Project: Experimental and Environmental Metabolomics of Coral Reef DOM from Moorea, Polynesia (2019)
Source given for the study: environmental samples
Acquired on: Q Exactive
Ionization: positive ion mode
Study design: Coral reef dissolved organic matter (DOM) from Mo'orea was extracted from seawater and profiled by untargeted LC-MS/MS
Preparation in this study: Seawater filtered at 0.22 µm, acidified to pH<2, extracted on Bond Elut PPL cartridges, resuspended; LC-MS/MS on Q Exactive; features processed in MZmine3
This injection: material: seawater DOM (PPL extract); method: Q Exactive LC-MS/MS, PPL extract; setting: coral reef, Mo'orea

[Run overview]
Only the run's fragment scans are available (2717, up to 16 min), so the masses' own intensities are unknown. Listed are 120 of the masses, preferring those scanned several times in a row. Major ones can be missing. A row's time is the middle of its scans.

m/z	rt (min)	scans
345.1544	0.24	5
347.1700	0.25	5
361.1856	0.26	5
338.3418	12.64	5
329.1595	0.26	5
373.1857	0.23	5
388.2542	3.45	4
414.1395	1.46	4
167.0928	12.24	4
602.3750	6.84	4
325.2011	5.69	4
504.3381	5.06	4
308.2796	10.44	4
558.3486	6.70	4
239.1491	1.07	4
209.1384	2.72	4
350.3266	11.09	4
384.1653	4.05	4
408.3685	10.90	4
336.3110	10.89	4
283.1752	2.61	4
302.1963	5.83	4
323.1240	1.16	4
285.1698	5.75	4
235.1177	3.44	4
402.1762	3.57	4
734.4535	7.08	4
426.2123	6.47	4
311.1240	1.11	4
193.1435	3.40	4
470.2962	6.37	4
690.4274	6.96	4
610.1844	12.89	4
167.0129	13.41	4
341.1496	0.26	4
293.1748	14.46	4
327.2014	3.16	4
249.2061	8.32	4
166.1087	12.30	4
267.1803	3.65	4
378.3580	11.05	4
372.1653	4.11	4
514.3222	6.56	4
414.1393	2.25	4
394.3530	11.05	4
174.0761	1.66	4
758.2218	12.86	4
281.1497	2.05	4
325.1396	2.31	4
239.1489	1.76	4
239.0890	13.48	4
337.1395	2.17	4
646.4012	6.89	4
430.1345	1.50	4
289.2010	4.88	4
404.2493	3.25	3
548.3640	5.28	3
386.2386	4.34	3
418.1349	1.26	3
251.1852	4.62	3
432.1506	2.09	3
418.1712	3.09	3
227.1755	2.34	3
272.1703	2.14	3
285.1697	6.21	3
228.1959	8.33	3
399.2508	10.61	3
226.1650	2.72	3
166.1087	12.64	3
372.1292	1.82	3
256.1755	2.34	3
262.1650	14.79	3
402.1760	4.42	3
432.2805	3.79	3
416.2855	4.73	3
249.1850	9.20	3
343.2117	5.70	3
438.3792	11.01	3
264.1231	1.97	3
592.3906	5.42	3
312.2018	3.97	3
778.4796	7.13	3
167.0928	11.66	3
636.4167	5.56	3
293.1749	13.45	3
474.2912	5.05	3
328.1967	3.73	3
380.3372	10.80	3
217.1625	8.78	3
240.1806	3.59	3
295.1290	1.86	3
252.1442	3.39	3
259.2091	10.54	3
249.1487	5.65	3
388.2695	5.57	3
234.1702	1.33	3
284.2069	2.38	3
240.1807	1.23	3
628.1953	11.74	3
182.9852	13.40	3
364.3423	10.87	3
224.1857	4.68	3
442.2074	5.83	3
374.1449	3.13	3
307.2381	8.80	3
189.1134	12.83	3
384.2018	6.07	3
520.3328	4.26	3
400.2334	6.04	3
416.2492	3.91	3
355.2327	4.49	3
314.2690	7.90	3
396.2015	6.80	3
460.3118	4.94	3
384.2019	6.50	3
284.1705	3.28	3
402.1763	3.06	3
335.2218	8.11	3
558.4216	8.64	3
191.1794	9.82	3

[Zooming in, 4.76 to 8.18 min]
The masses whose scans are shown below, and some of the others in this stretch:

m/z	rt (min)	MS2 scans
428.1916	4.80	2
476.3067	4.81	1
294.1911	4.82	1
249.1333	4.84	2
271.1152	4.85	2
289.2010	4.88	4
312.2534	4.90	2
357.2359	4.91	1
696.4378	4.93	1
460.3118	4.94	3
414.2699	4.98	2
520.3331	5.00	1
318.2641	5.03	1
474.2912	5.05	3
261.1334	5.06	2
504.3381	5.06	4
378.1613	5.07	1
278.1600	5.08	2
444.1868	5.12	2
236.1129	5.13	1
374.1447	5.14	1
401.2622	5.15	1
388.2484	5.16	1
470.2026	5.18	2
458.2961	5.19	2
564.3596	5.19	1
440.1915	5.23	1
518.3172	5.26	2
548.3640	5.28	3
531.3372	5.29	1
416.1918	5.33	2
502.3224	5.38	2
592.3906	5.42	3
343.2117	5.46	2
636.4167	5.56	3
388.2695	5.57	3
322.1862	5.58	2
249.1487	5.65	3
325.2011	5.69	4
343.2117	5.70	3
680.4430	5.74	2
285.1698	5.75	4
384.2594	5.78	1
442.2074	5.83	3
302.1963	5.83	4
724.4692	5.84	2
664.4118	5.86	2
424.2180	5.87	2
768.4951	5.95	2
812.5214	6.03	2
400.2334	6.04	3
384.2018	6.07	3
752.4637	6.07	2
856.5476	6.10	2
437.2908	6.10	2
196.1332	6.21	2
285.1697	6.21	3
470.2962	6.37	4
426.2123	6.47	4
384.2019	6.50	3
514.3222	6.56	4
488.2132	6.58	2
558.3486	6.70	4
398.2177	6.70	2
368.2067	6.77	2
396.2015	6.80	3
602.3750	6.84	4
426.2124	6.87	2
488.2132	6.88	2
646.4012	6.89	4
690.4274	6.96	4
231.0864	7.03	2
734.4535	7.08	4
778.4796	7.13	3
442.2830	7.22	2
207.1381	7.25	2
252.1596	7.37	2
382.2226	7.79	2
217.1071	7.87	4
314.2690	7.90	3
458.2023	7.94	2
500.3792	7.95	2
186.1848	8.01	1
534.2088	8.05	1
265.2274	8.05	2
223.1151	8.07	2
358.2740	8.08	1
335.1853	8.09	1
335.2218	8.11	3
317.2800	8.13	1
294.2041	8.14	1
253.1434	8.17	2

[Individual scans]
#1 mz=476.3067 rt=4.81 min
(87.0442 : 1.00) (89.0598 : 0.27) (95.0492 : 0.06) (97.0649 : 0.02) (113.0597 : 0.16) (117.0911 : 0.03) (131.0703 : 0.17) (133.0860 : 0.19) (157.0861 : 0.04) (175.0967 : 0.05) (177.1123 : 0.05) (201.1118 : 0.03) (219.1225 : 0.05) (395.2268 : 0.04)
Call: Fragments: 133.0860 C6H13O3+, 131.0703 C6H11O3+, 89.0598 C4H9O2+, 87.0442 C4H7O2+. [M+NH4]+ of C20H42O11, probably decaethylene glycol, OCCOCCOCCOCCOCCOCCOCCOCCOCCOCCO.
Candidates for C20H42O11 [M+NH4]+, with the chance of each: decaethylene glycol, OCCOCCOCCOCCOCCOCCOCCOCCOCCOCCO (73%); COC(COCCOCCOCCOCCOCCOCCOCCOCCO)OC (3%); not listed (24%)

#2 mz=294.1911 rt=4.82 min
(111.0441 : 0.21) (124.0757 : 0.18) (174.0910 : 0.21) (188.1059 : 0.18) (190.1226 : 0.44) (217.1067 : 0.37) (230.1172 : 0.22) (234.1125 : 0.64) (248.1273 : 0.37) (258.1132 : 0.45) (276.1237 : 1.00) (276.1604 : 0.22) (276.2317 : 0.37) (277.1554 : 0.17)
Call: Ion formula probably C13H28NO6+. This scan alone may not settle the call.

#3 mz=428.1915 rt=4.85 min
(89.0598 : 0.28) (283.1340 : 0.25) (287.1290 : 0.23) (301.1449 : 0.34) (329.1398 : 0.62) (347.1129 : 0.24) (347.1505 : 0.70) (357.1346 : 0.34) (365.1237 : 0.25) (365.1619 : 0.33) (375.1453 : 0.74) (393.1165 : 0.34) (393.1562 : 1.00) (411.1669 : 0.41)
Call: Fragments: 375.1453 C20H23O7+, 365.1237 C18H21O8+, 357.1346 C20H21O6+, 89.0598 C4H9O2+. Likely formula C20H26O9 ([M+NH4]+, ion C20H30NO9+).

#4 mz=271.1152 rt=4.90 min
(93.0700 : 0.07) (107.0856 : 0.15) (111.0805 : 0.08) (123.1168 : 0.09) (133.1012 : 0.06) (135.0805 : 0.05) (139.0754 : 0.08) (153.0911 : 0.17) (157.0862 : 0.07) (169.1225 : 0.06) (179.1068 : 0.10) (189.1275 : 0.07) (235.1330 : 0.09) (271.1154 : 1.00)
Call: Ion formula probably C11H20NaO6+.

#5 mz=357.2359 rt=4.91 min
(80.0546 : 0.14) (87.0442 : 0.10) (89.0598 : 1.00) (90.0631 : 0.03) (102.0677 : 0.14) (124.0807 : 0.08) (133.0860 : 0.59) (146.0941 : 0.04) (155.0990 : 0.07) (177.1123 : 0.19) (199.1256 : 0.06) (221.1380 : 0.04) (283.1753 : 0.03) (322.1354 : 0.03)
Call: Low-mass fragments fit 133.0860 C6H13O3+, 89.0598 C4H9O2+, 87.0442 C4H7O2+. Often a marker: 133.0860 (polyethylene glycol unit), 89.0598 (polyethylene glycol unit); isomers are possible.

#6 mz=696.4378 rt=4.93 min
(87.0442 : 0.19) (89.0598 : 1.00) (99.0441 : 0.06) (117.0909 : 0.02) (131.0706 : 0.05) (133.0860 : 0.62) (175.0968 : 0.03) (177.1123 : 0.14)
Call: [M+NH4]+ of C30H62O16, probably HO-PEG15-OH, OCCOCCOCCOCCOCCOCCOCCOCCOCCOCCOCCOCCOCCOCCOCCO. Likely class: Organooxygen compounds.
Candidates for C30H62O16 [M+NH4]+, with the chance of each: HO-PEG15-OH, OCCOCCOCCOCCOCCOCCOCCOCCOCCOCCOCCOCCOCCOCCOCCO (89%); not listed (11%)

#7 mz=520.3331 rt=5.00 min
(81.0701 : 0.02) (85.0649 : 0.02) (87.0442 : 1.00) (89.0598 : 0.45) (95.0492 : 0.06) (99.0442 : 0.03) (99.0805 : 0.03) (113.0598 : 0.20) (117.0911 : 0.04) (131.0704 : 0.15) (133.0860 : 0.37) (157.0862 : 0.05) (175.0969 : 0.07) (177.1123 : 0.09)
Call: Assigned product ions: 133.0860 C6H13O3+, 89.0598 C4H9O2+, 87.0442 C4H7O2+. [M+NH4]+ of C22H46O12, probably undecaethylene glycol, OCCOCCOCCOCCOCCOCCOCCOCCOCCOCCOCCO. Likely class: Organooxygen compounds.
Candidates for C22H46O12 [M+NH4]+, with the chance of each: undecaethylene glycol, OCCOCCOCCOCCOCCOCCOCCOCCOCCOCCOCCO (70%); not listed (30%)

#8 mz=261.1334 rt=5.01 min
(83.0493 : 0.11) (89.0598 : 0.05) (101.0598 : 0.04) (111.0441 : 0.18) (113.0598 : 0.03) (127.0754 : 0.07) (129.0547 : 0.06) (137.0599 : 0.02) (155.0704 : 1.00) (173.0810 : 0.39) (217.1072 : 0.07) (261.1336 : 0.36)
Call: Reads as magnesium adduct ion (MgC12H19N3O2+).

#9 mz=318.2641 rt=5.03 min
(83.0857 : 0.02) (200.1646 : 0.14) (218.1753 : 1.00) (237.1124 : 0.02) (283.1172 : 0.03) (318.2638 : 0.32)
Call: Ion formula probably C17H36NO4+.

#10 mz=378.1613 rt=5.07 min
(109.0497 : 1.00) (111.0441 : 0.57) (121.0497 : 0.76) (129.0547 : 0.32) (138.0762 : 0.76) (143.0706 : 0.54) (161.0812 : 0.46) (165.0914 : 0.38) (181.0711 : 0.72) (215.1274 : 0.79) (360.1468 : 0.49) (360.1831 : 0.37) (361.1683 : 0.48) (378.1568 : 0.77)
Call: Candidate ion formulas, none certain: C12H28NO12+, score 0.53. Under C12H28NO12+: assigned product ions: 215.1274 C11H19O4+, 138.0762 C4H12NO4+, 109.0497 C3H9O4+.

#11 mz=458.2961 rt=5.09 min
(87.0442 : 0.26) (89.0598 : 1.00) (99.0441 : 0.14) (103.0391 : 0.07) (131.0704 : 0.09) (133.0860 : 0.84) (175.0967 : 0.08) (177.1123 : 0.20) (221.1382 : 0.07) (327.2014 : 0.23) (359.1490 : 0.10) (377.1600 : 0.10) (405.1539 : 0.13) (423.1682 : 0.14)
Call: Fragments: 327.2014 C14H31O8+, 177.1123 C8H17O4+, 133.0860 C6H13O3+, 99.0441 C5H7O2+, 89.0598 C4H9O2+, 87.0442 C4H7O2+. Likely formula C20H40O10 ([M+NH4]+, ion C20H44NO10+).
Candidates, with the chance of each: 1,4,7,10,13,16,19,22,25,28-decaoxacyclotriacontane, C1COCCOCCOCCOCCOCCOCCOCCOCCOCCO1 as [M+NH4]+ (15%); NCCOCCOCCOCCOCCOCCOCCOCCOCCOCCO as [M+H]+ (11%); C=COCCOCCOCCOCCOCCOCCOCCOCCOCCO as [M+NH4]+ (in silico) (8%); not listed (66%)

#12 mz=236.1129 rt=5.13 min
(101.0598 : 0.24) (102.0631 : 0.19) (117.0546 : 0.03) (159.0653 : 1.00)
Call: Peaks explained: 159.0653 C7H11O4+, 101.0598 C5H9O2+. [M+NH4]+ of C9H14O6, probably triacetin, CC(=O)OCC(COC(C)=O)OC(C)=O.
Candidates for C9H14O6 [M+NH4]+, with the chance of each: triacetin, CC(=O)OCC(COC(C)=O)OC(C)=O (73%); 1,1-diacetyloxypropan-2-yl acetate, CC(=O)OC(C)C(OC(C)=O)OC(C)=O (6%); not listed (21%)

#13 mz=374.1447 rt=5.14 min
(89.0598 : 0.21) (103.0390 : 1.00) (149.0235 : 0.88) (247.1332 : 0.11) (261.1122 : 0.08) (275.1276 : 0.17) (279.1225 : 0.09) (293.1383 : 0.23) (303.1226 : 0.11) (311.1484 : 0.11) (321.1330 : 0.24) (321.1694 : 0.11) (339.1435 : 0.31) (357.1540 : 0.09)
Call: Peaks explained: 247.1332 C15H19O3+, 149.0235 C8H5O3+, 103.0390 C4H7O3+, 89.0598 C4H9O2+. Ion formula probably C16H24NO9+.

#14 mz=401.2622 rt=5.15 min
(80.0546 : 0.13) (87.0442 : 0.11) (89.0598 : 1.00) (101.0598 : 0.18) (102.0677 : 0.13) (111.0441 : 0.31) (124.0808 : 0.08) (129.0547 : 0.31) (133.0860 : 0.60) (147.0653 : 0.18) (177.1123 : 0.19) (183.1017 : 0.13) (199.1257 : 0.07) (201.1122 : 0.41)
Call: Low-mass fragments fit 133.0860 C6H13O3+, 129.0547 C6H9O3+, 111.0441 C6H7O2+, 101.0598 C5H9O2+, 89.0598 C4H9O2+. Often a marker: 133.0860 (polyethylene glycol unit), 89.0598 (polyethylene glycol unit); isomers are possible.

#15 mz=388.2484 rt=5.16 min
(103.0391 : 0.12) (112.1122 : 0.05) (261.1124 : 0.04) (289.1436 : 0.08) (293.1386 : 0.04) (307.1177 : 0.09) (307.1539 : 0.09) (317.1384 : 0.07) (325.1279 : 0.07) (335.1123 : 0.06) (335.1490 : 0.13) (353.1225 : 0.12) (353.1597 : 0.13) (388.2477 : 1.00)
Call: Low-mass fragments fit 112.1122 C7H14N+, 103.0391 C4H7O3+.

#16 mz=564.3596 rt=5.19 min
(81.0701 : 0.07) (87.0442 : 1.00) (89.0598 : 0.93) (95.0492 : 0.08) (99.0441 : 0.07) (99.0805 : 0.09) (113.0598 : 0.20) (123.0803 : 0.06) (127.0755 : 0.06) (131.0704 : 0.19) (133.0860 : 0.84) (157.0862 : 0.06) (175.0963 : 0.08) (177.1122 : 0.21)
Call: Fragments: 177.1122 C8H17O4+, 133.0860 C6H13O3+, 89.0598 C4H9O2+, 87.0442 C4H7O2+. [M+NH4]+ of C24H50O13, probably dodecaethylene glycol, OCCOCCOCCOCCOCCOCCOCCOCCOCCOCCOCCOCCO. Likely class: Organooxygen compounds.
Candidates for C24H50O13 [M+NH4]+, with the chance of each: dodecaethylene glycol, OCCOCCOCCOCCOCCOCCOCCOCCOCCOCCOCCOCCO (83%); not listed (17%)

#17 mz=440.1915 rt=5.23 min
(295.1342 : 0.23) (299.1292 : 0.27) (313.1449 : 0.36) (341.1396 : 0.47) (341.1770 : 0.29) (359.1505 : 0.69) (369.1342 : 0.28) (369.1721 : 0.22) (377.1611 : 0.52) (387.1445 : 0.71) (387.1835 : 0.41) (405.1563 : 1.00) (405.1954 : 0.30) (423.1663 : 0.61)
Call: Likely formula C21H26O9 ([M+NH4]+, ion C21H30NO9+).

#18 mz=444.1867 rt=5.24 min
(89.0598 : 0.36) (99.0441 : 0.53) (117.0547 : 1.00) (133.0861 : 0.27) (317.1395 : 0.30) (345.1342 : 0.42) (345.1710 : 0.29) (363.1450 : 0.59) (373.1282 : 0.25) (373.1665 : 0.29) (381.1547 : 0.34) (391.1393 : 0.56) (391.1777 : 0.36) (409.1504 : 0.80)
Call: Fragment formulas: 409.1504 C20H25O9+, 363.1450 C19H23O7+, 117.0547 C5H9O3+. Likely formula C20H26O10 ([M+NH4]+, ion C20H30NO10+).

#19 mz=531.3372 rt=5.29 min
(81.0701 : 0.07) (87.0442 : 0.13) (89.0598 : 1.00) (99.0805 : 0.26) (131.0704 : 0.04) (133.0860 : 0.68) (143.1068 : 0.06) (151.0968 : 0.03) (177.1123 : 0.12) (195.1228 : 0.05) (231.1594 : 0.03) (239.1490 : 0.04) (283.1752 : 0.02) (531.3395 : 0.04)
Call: Assigned product ions: 133.0860 C6H13O3+, 89.0598 C4H9O2+. The ion is C24H51O12+. Likely class: Organooxygen compounds.

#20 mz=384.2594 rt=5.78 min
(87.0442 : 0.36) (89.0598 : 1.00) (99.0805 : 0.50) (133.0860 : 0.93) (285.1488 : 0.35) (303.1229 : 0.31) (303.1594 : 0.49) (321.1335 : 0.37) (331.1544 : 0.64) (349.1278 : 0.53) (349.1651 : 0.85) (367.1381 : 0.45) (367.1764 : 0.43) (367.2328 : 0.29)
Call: Ion formula probably C17H38NO8+. The call may need more than this one scan. Much of the strong signal is not assigned to this ion.

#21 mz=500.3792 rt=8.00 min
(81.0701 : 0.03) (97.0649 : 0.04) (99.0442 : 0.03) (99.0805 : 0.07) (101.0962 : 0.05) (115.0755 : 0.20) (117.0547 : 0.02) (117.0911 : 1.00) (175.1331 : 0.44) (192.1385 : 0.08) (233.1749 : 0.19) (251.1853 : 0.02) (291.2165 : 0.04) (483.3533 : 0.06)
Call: Assigned ions: 175.1331 C9H19O3+, 117.0911 C6H13O2+, 115.0755 C6H11O2+. [M+NH4]+ of C24H50O9, probably PPG (8), CC(O)COC(C)COC(C)COC(C)COC(C)COC(C)COC(C)COC(C)CO.
Candidates for C24H50O9 [M+NH4]+, with the chance of each: PPG (8), CC(O)COC(C)COC(C)COC(C)COC(C)COC(C)COC(C)COC(C)CO (75%); OCCCOCCCOCCCOCCCOCCCOCCCOCCCOCCCO (5%); CC(O)COC(C)COC(C)COC(C)COCC(C)OCC(C)OCC(C)OCC(C)O (4%); not listed (16%)

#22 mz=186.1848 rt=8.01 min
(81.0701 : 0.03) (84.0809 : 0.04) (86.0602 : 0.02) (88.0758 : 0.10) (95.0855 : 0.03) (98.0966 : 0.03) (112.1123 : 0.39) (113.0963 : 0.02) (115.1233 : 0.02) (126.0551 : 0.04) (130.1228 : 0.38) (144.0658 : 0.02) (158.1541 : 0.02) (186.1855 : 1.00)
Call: Likely formula C11H23NO ([M+H]+, ion C11H24NO+).

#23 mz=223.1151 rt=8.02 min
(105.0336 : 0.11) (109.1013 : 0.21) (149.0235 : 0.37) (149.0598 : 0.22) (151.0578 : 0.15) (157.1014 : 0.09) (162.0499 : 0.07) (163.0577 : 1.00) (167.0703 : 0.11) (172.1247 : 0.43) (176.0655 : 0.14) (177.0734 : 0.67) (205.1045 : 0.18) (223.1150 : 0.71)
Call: Fragments: 205.1045 C13H17S+, 177.0734 C11H13S+, 163.0577 C10H11S+, 109.1013 C8H13+. Likely formula C13H18OS ([M+H]+, ion C13H19OS+). Likely class: Thiophenols.

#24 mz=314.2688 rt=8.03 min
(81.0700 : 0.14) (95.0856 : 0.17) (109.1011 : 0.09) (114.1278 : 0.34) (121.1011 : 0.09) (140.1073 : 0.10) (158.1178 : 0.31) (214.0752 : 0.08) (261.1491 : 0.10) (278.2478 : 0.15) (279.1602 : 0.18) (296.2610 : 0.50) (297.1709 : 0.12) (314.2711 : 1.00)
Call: Fragment formulas: 278.2478 C18H32NO+, 158.1178 C8H16NO2+, 114.1278 C7H16N+, 95.0856 C7H11+. Likely formula C18H35NO3 ([M+H]+, ion C18H36NO3+).

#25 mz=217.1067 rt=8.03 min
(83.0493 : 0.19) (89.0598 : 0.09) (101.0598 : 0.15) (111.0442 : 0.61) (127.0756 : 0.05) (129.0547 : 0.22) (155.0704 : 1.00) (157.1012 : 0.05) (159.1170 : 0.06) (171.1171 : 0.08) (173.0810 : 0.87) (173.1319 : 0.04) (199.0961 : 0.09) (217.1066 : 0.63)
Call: Tentatively Lactone G (AA-DEG), O=C1CCCCC(=O)OCCOCCO1 or a related isomer (C10H16O5, [M+H]+).
Candidates for C10H16O5 [M+H]+, with the chance of each: Lactone G (AA-DEG), O=C1CCCCC(=O)OCCOCCO1 (44%); not listed (56%)

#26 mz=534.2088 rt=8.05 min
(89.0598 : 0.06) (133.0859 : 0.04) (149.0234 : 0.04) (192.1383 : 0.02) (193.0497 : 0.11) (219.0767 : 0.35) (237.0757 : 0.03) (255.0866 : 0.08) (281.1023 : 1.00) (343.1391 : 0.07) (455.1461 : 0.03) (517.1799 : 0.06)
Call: Fragment formulas: 343.1391 C16H23O8+, 281.1023 C14H17O6+, 255.0866 C12H15O6+, 219.0767 C11H11N2O3+, 193.0497 C10H9O4+, 89.0598 C4H9O2+. Ion formula probably C25H32N3O10+.

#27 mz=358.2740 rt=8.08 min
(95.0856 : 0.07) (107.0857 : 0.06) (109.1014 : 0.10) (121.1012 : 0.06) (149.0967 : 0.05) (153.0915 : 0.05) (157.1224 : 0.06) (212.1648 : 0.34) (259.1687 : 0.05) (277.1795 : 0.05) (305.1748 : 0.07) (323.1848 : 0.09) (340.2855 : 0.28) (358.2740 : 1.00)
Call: Fragments: 212.1648 C12H22NO2+, 109.1014 C8H13+, 107.0857 C8H11+, 95.0856 C7H11+. Ion formula probably C23H36NO2+.

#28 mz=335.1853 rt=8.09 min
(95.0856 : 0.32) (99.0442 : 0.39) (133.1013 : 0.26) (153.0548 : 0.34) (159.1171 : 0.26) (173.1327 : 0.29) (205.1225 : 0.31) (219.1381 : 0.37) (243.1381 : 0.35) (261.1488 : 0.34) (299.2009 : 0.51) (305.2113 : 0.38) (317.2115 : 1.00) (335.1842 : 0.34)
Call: The ion is C19H27O5+. This scan alone may not settle the call.

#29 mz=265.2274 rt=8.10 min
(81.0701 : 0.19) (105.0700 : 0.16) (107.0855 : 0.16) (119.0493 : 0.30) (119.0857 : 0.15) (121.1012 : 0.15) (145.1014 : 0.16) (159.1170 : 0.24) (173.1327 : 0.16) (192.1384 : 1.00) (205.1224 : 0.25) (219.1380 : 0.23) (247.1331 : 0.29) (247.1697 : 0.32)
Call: Ion formula probably C16H29N2O+. The call may need more than this one scan.

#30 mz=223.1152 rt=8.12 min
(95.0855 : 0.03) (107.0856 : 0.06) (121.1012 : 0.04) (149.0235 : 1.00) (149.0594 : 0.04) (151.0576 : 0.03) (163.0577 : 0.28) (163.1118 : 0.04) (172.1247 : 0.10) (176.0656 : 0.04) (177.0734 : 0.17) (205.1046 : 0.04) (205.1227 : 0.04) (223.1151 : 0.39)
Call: The ion is C13H19OS+. This scan alone may not settle the call. Much of the strong signal is not assigned to this ion.

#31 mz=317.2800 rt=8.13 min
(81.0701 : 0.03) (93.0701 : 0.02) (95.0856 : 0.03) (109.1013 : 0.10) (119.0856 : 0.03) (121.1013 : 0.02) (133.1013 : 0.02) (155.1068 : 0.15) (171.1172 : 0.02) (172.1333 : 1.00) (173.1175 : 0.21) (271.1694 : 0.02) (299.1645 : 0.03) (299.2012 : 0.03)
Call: Ion formula probably C17H37N2O3+. Another ion of the same compound would help confirm this.

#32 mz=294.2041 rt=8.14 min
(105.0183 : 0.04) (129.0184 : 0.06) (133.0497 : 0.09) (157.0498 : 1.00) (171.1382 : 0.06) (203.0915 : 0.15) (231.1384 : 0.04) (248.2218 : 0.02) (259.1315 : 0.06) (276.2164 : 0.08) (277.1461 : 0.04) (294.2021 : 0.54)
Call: Low-mass fragments fit 171.1382 C10H19O2+, 133.0497 C5H9O4+.

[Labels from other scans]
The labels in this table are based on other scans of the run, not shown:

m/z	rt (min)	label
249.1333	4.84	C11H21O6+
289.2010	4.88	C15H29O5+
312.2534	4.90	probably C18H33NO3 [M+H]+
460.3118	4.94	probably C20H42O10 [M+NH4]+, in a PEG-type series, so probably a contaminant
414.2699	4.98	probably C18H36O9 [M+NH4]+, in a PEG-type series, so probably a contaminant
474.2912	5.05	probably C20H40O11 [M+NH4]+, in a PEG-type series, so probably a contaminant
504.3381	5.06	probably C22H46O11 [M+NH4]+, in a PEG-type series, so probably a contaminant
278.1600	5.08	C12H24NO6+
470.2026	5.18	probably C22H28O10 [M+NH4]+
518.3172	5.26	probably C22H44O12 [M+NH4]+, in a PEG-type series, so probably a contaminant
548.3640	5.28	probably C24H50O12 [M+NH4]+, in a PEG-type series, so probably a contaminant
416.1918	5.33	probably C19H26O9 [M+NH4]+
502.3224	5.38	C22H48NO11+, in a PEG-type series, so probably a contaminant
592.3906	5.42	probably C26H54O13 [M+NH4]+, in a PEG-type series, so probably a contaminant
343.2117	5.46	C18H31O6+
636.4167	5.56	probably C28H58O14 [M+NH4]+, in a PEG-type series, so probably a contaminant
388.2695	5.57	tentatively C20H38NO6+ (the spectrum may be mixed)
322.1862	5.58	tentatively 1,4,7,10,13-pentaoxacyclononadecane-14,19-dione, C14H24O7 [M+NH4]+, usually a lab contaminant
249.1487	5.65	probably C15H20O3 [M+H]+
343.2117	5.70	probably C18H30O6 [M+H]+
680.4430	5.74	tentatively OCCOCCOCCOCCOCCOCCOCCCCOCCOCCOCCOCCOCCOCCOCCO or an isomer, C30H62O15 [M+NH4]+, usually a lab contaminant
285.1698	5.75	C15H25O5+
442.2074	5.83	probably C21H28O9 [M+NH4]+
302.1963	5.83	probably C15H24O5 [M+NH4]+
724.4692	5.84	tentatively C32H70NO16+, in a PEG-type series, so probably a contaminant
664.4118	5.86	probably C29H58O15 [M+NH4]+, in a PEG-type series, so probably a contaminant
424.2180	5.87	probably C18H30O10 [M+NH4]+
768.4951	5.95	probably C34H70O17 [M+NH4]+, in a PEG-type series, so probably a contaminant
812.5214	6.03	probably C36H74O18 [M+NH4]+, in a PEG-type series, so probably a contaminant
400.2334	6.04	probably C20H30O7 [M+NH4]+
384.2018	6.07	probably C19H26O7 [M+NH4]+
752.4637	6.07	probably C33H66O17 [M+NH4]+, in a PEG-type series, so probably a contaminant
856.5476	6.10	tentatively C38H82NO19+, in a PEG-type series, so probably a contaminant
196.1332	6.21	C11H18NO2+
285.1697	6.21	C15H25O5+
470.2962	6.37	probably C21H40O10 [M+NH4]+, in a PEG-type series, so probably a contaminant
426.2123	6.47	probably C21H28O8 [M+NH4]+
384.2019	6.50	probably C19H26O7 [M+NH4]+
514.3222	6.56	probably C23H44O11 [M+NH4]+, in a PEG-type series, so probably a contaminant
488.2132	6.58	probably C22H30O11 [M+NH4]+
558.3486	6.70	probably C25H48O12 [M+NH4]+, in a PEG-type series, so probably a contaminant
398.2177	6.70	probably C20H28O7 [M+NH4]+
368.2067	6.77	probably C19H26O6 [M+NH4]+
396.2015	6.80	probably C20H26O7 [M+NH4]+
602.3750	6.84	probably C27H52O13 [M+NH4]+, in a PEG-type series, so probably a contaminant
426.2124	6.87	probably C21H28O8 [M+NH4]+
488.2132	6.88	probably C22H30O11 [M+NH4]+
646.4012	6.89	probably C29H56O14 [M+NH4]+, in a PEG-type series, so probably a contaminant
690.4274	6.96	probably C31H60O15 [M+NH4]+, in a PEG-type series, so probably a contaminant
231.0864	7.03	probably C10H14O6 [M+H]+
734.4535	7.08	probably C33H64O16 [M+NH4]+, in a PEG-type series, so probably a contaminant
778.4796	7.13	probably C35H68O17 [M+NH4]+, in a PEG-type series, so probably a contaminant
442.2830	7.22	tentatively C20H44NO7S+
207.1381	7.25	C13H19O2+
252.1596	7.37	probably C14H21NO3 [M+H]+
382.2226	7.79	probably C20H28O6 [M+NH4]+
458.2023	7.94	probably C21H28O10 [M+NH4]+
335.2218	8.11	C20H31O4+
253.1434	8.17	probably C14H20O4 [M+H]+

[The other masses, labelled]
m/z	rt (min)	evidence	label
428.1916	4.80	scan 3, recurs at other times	probably C20H26O9 [M+NH4]+ (perhaps background, or a peak's tail)
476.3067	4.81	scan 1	likely decaethylene glycol, C20H42O11 [M+NH4]+, usually a lab contaminant
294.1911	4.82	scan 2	tentatively C13H28NO6+
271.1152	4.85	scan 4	tentatively C11H20NaO6+
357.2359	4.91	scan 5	no label
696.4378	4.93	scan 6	likely HO-PEG15-OH, C30H62O16 [M+NH4]+, usually a lab contaminant
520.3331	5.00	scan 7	likely undecaethylene glycol, C22H46O12 [M+NH4]+, usually a lab contaminant
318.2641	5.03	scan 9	tentatively C17H36NO4+
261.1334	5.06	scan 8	probably a magnesium adduct ion
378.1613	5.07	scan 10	no label
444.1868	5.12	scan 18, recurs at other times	probably C20H26O10 [M+NH4]+ (perhaps background, or a peak's tail)
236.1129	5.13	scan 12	likely triacetin, C9H14O6 [M+NH4]+
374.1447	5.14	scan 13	tentatively C16H24NO9+
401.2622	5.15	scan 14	no label
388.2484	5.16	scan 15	no label
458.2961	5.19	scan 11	probably C20H40O10 [M+NH4]+, in a PEG-type series, so probably a contaminant
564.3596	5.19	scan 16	likely dodecaethylene glycol, C24H50O13 [M+NH4]+, usually a lab contaminant
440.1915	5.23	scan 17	probably C21H26O9 [M+NH4]+
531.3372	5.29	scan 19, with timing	probably [M+H]+ of the molecule that gives 548.3640 (C24H50O12), in a PEG-type series, so probably a contaminant
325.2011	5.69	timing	probably [M+H-H2O]+ of the molecule that gives 343.2117 (C18H30O6)
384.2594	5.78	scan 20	tentatively C17H38NO8+ (the spectrum may be mixed)
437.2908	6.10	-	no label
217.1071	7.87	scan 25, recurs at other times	tentatively Lactone G (AA-DEG) or an isomer, C10H16O5 [M+H]+, usually a lab contaminant (perhaps background, or a peak's tail)
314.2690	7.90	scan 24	probably C18H35NO3 [M+H]+
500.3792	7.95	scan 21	likely PPG (8), C24H50O9 [M+NH4]+, usually a lab contaminant
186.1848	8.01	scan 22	probably C11H23NO [M+H]+
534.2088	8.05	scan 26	tentatively C25H32N3O10+
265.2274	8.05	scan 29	tentatively C16H29N2O+
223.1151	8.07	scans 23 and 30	probably C13H18OS [M+H]+
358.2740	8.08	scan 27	tentatively C23H36NO2+
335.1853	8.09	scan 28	probably C19H27O5+
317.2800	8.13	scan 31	tentatively C17H37N2O3+
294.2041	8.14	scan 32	no label

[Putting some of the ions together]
- At 5.28 min, 2 masses probably come from one molecule, C24H50O12, in a PEG-type series, so probably a contaminant: 548.3640 [M+NH4]+ and 531.3372 [M+H]+.
- At 5.70 min, 2 masses probably come from one molecule, C18H30O6: 343.2117 [M+H]+ and 325.2011 [M+H-H2O]+.